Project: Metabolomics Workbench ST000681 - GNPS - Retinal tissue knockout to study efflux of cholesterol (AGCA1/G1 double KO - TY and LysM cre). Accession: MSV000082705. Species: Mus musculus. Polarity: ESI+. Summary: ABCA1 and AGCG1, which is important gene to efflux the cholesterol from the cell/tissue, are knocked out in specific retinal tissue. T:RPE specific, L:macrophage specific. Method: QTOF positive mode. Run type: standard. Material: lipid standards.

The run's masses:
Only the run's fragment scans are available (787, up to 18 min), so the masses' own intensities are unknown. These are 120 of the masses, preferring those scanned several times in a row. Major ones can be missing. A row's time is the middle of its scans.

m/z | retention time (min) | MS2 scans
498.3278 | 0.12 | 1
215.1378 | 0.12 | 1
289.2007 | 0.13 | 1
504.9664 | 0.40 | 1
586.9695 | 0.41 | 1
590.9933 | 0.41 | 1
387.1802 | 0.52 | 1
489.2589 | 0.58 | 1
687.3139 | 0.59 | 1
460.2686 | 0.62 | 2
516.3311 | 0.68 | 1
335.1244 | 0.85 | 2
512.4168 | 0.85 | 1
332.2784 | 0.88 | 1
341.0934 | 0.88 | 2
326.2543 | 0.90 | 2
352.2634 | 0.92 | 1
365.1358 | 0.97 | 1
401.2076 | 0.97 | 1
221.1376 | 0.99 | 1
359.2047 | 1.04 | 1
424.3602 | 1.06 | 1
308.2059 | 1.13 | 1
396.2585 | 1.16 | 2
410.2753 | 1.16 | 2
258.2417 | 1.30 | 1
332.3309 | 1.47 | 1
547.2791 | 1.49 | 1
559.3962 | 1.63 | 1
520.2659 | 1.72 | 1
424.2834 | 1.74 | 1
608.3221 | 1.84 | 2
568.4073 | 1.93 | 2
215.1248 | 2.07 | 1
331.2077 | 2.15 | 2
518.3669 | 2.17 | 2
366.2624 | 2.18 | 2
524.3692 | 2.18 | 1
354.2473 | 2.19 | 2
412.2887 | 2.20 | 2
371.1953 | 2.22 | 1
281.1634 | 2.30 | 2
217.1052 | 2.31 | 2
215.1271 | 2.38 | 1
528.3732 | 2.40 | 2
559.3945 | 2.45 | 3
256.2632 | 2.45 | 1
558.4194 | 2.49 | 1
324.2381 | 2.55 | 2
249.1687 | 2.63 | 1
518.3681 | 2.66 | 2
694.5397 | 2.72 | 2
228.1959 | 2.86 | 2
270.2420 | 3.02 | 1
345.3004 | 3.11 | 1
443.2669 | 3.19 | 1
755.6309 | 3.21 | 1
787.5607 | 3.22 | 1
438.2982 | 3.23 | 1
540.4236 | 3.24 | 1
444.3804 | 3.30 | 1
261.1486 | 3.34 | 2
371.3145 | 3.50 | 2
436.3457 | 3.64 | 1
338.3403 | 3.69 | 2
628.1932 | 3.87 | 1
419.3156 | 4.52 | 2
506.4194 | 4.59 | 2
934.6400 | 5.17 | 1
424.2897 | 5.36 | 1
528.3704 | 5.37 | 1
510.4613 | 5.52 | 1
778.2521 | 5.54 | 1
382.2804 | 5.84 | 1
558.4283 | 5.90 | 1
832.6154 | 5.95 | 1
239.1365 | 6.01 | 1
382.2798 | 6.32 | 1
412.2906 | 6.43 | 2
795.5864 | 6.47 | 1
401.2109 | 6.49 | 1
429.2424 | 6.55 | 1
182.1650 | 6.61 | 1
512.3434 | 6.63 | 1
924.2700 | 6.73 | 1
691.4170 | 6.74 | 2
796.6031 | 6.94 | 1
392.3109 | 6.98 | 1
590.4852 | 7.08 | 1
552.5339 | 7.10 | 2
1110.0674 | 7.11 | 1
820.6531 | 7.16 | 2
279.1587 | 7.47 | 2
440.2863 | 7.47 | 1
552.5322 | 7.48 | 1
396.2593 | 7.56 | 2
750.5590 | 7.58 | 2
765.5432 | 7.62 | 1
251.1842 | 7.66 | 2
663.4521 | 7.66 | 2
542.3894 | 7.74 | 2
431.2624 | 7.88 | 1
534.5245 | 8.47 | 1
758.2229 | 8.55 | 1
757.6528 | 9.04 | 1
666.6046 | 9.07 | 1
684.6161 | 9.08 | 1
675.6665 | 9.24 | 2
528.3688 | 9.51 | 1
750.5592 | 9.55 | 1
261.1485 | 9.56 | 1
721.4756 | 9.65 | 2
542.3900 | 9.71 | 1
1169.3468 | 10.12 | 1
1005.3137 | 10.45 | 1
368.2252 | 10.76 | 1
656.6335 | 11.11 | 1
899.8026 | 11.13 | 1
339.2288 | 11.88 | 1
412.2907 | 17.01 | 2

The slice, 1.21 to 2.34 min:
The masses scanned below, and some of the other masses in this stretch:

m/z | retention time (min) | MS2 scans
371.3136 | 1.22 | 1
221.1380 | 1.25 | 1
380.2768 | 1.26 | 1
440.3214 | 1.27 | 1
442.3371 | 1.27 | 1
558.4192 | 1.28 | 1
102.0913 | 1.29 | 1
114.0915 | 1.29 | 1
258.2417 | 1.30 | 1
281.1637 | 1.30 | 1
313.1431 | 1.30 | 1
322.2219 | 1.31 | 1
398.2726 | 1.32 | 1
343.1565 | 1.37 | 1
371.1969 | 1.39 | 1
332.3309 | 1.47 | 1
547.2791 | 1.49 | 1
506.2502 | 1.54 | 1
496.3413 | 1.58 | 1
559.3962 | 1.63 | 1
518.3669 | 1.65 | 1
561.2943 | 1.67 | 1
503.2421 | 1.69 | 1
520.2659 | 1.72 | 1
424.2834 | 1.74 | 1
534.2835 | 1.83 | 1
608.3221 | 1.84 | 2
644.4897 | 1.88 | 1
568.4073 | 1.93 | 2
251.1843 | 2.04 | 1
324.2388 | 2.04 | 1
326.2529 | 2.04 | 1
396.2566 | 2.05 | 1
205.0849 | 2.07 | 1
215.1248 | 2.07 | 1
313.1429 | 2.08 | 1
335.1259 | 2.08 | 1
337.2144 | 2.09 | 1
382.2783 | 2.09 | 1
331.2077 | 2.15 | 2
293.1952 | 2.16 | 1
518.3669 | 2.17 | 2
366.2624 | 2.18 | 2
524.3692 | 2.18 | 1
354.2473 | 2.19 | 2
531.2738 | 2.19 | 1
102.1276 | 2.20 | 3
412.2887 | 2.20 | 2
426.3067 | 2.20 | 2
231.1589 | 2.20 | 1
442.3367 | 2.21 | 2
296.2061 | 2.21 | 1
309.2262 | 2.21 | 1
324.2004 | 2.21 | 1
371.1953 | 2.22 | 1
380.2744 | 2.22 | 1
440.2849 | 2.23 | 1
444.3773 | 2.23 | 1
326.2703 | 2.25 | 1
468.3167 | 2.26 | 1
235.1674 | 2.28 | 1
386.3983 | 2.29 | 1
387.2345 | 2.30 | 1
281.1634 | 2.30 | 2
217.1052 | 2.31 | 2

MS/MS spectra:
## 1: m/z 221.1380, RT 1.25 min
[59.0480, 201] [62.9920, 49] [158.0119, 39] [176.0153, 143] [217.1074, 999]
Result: Best ion formula, uncertain: C10H21O5+. Some main peaks are unassigned, so the spectrum may be mixed.

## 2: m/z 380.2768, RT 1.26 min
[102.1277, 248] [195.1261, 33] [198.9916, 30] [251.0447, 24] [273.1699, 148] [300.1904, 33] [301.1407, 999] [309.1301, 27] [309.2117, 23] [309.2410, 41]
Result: Best ion formula, uncertain: C22H38NO4+. This scan alone may not settle the call. Some main peaks are unassigned, so the spectrum may be mixed.

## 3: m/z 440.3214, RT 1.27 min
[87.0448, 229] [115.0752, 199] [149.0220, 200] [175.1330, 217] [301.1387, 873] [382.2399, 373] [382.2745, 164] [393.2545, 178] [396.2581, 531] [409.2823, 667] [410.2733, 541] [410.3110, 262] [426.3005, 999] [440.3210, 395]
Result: Best ion formula, uncertain: C21H46NO8+. The call may need more than this one scan.

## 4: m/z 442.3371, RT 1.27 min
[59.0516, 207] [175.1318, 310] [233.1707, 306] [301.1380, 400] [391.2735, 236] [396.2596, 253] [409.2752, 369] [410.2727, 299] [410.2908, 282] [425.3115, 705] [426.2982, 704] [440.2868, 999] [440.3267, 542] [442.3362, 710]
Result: Mass differences fit NH3 to 425.3115.

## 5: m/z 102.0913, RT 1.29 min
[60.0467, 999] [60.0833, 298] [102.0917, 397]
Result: Best ion formula, uncertain: C5H12NO+. Some main peaks are unassigned, so the spectrum may be mixed.

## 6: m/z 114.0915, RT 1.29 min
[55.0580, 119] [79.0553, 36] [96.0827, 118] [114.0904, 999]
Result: Composition C6H12NO+; not identified further.

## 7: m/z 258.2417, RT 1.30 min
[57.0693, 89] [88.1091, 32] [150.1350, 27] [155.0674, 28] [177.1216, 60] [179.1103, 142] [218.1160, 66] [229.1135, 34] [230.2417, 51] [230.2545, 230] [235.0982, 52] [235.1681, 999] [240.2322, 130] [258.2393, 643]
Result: Mass differences fit H2O to 240.2322. Small ions: 57.0693 C4H9+.

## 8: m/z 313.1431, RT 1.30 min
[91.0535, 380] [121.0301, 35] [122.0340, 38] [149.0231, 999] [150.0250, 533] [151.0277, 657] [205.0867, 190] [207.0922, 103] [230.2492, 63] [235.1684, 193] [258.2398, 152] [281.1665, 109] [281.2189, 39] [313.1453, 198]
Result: Likely Benzyl butyl phthalate, CCCCOC(=O)c1ccccc1C(=O)OCc1ccccc1 or a close isomer (C19H20O4, [M+H]+).

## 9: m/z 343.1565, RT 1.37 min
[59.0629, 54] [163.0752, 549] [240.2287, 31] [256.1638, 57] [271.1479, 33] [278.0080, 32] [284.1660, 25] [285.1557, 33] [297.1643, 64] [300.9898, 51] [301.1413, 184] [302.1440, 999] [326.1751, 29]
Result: Best ion formula, uncertain: C20H23O5+.

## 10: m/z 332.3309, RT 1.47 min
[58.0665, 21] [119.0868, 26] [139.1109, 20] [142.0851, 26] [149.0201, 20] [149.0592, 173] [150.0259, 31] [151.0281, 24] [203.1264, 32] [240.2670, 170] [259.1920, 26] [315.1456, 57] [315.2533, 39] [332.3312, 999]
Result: Best ion formula, uncertain: C23H42N+.

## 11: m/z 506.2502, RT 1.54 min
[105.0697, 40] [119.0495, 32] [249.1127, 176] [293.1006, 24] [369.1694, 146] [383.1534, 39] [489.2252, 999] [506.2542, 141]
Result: Best ion formula, uncertain: C30H36NO6+. Confidence 0.57.
Annotated peaks: 506.2542: precursor; 489.2252: C30H33O6+; 369.1694: C22H25O5+; 249.1127: C14H17O4+; 105.0697: C8H9+

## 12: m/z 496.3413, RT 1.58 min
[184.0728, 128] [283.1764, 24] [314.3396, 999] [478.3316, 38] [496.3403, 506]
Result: Composition C24H51NO7P+; not identified further. Confidence 0.95.
Annotated peaks: 496.3403: precursor; 314.3396: C20H44NO+; 184.0728: C5H15NO4P+

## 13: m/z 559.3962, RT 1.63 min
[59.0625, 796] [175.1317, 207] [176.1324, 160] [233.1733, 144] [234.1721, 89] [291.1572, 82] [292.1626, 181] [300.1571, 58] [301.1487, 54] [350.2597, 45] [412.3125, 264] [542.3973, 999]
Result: Composition C29H55N2O8+; not identified further. Another ion of the same compound would help confirm this.

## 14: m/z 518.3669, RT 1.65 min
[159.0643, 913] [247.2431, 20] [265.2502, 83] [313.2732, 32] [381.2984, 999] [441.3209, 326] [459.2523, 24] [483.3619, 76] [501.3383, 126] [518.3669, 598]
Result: [M+NH4]+ of C27H48O8; a weak lead is 2,3-diacetyloxypropyl 12-acetyloxyoctadecanoate, CCCCCCC(CCCCCCCCCCC(=O)OCC(COC(C)=O)OC(C)=O)OC(C)=O or something close to it. Confidence 0.52.
Annotated peaks: 518.3669: precursor; 501.3383: C27H49O8+; 441.3209: C25H45O6+; 381.2984: C23H41O4+; 159.0643: C7H11O4+
Structure candidates for C27H48O8 [M+NH4]+, most likely first: 2,3-diacetyloxypropyl 12-acetyloxyoctadecanoate, CCCCCCC(CCCCCCCCCCC(=O)OCC(COC(C)=O)OC(C)=O)OC(C)=O, p=0.30; 1,3-diacetyloxypropan-2-yl 12-acetyloxyoctadecanoate, CCCCCCC(CCCCCCCCCCC(=O)OC(COC(C)=O)COC(C)=O)OC(C)=O, p=0.07; 2,3-diacetyloxypropyl 10-acetyloxyoctadecanoate, CCCCCCCCC(CCCCCCCCC(=O)OCC(COC(C)=O)OC(C)=O)OC(C)=O, p=0.04; other, p=0.59

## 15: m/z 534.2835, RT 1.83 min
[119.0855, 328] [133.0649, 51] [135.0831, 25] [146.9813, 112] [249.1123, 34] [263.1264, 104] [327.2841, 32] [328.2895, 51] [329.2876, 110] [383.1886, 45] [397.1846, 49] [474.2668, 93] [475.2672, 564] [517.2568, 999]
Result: Mass differences fit NH3 to 517.2568. Small ions: 119.0855 C9H11+. Formula candidates: C28H44N3O3S2+ 0.20.

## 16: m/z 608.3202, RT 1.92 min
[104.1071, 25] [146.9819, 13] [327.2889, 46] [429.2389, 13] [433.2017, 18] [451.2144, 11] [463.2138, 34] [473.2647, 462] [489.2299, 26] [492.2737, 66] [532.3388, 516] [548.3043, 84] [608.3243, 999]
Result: Formula candidates: C35H46NO8+ 0.11.

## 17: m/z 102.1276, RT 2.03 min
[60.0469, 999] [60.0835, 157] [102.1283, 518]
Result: Best ion formula, uncertain: C6H16N+. Some main peaks are unassigned, so the spectrum may be mixed.

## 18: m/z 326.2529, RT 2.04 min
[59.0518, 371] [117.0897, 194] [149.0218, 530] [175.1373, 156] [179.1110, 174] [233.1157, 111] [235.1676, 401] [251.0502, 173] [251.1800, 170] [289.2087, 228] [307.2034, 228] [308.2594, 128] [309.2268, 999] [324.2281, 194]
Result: Best ion formula, uncertain: C15H36NO6+. This scan alone may not settle the call. Some main peaks are unassigned, so the spectrum may be mixed.

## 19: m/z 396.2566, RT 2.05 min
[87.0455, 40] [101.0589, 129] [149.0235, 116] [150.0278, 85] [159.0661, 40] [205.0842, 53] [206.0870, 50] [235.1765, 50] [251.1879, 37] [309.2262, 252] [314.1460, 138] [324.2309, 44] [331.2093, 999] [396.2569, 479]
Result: Formula candidates: C18H38NO8+ 0.09.

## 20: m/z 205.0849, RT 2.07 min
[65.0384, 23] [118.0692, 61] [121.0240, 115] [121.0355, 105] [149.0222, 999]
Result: [M+H-H2O]+ of C12H14O4; a weak lead is Monobutyl phthalate, CCCCOC(=O)c1ccccc1C(=O)O or something close to it. Confidence 0.57. Likely class: Benzene and substituted derivatives.
Annotated peaks: 149.0222: C8H5O3+
Structure candidates for C12H14O4 [M+H-H2O]+, most likely first: Monobutyl phthalate, CCCCOC(=O)c1ccccc1C(=O)O, p=0.14; Diethyl phthalate, CCOC(=O)c1ccccc1C(=O)OCC, p=0.03; other, p=0.83

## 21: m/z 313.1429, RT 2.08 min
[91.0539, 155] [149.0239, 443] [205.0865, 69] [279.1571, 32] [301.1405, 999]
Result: Composition C19H21O4+; not identified further.

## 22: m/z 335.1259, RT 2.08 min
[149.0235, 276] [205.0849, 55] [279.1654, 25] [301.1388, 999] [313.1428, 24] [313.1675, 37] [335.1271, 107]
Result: Composition C19H20NaO4+; not identified further. Another ion of the same compound would help confirm this. Some main peaks are unassigned, so the spectrum may be mixed.

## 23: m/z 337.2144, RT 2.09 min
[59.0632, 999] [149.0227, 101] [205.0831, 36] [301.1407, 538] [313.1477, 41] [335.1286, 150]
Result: Likely metal adduct ion. Confidence 0.54.

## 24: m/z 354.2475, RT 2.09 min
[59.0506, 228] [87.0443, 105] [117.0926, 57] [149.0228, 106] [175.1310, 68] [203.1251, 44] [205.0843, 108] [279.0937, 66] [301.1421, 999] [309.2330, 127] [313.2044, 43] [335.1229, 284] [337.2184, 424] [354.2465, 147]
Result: Best ion formula, uncertain: C16H36NO7+. This scan alone may not settle the call. Some main peaks are unassigned, so the spectrum may be mixed.

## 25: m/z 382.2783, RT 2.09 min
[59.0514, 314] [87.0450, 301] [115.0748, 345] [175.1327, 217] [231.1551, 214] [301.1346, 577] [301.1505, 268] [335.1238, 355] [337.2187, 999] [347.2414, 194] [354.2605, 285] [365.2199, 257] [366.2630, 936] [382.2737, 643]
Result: Mass differences fit H2O + NH3 to 347.2414, C2H7N to 337.2187. Small ions: 87.0450 C4H7O2+.

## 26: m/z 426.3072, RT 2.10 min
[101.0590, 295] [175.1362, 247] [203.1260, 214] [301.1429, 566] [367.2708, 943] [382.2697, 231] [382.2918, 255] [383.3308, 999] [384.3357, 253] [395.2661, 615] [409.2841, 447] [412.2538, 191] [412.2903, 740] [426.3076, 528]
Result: Mass differences fit CH5N to 395.2661.

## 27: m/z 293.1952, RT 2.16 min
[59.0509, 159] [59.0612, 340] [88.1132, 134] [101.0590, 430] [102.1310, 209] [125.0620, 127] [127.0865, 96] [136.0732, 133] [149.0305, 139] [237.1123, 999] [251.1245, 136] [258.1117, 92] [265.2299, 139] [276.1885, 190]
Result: Small ions: 88.1132 C5H14N+, 59.0612 C2H7N2+.

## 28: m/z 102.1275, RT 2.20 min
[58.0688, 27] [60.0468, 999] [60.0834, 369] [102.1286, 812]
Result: Best ion formula, uncertain: C6H16N+. Some main peaks are unassigned, so the spectrum may be mixed.

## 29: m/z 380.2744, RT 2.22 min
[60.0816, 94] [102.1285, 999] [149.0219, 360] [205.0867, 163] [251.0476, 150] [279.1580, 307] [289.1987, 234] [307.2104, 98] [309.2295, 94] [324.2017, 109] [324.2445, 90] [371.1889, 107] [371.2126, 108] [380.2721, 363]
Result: Small ions: 102.1285 C6H16N+, 60.0816 C3H10N+.

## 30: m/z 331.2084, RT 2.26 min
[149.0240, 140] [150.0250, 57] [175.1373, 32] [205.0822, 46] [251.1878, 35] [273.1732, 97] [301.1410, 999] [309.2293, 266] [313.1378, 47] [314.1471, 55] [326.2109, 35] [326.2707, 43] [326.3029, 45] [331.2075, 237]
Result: Best ion formula, uncertain: C15H32NaO6+. Another ion of the same compound would help confirm this. Some main peaks are unassigned, so the spectrum may be mixed.

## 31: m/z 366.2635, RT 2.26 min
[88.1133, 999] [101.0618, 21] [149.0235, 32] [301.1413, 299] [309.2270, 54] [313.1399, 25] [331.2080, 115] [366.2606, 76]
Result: Small ions: 88.1133 C5H14N+. Formula candidates: C21H36NO4+ 0.27.

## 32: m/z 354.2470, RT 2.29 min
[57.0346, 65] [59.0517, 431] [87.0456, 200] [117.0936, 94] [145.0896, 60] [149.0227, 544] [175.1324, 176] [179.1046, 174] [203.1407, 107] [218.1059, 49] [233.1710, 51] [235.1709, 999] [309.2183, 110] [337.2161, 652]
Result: Best ion formula, uncertain: C16H36NO7+. This scan alone may not settle the call.

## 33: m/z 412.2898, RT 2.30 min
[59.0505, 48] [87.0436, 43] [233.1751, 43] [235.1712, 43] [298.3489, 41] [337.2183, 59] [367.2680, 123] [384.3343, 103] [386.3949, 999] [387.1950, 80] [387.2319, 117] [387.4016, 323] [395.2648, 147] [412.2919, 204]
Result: Mass differences fit NH3 to 395.2648, CH3NO to 367.2680.

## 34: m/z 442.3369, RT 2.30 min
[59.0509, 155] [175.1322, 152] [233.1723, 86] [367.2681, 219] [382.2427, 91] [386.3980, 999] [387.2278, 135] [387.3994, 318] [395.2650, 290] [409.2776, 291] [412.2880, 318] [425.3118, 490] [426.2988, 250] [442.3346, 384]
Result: Composition C21H48NO8+; not identified further. This scan alone may not settle the call. Some main peaks are unassigned, so the spectrum may be mixed.

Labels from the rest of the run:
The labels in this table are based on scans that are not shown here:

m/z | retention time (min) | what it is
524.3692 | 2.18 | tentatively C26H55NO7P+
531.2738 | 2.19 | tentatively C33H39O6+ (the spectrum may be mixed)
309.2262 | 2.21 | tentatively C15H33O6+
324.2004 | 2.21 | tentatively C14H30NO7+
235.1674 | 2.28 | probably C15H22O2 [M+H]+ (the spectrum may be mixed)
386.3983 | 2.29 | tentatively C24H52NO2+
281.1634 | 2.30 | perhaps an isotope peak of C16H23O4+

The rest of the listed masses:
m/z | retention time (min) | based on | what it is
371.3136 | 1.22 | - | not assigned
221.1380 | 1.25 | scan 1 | tentatively C10H21O5+ (the spectrum may be mixed)
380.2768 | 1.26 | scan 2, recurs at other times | tentatively C22H38NO4+ (the spectrum may be mixed) (perhaps background, or a peak's tail)
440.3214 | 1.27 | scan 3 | tentatively C21H46NO8+
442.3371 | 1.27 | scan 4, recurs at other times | not assigned (perhaps background, or a peak's tail)
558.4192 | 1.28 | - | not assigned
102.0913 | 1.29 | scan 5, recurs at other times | tentatively C5H12NO+ (the spectrum may be mixed) (perhaps background, or a peak's tail)
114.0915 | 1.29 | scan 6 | probably C6H12NO+
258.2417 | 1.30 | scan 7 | not assigned
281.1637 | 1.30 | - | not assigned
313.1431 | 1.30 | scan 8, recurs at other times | likely Benzyl butyl phthalate or an isomer, C19H20O4 [M+H]+, usually a lab contaminant (perhaps background, or a peak's tail)
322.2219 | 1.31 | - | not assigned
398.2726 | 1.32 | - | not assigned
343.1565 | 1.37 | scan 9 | tentatively C20H23O5+
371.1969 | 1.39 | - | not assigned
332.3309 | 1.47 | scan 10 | tentatively C23H42N+
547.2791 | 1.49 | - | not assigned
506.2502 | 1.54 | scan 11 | tentatively C30H36NO6+
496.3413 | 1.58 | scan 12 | C24H51NO7P+
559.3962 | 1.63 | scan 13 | probably C29H55N2O8+
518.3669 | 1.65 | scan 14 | tentatively 2,3-diacetyloxypropyl 12-acetyloxyoctadecanoate or an isomer, C27H48O8 [M+NH4]+
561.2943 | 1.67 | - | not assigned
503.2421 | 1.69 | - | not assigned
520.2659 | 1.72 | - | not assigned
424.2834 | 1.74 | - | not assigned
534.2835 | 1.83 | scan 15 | not assigned
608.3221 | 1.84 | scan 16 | not assigned
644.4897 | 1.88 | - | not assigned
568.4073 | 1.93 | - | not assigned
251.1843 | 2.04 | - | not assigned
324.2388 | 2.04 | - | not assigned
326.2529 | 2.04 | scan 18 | tentatively C15H36NO6+ (the spectrum may be mixed)
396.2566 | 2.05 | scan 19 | not assigned
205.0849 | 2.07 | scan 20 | tentatively Monobutyl phthalate or an isomer, C12H14O4 [M+H-H2O]+, usually a lab contaminant
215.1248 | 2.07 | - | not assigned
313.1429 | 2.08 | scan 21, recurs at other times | probably C19H21O4+ (perhaps background, or a peak's tail)
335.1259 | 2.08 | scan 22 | probably C19H20NaO4+ (the spectrum may be mixed)
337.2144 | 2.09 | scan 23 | probably a metal adduct ion
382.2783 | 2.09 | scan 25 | not assigned
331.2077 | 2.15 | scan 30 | tentatively C15H32NaO6+ (the spectrum may be mixed)
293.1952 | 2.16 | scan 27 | not assigned
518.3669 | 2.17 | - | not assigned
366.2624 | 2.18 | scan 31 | not assigned
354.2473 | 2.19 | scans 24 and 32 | tentatively C16H36NO7+ (the spectrum may be mixed)
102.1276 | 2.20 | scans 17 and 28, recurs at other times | tentatively C6H16N+ (the spectrum may be mixed) (perhaps background, or a peak's tail)
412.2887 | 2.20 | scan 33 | not assigned
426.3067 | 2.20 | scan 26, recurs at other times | not assigned (perhaps background, or a peak's tail)
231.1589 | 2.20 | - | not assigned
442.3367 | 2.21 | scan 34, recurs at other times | probably C21H48NO8+ (the spectrum may be mixed) (perhaps background, or a peak's tail)
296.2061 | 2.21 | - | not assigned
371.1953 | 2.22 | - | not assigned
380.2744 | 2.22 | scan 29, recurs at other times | not assigned (perhaps background, or a peak's tail)
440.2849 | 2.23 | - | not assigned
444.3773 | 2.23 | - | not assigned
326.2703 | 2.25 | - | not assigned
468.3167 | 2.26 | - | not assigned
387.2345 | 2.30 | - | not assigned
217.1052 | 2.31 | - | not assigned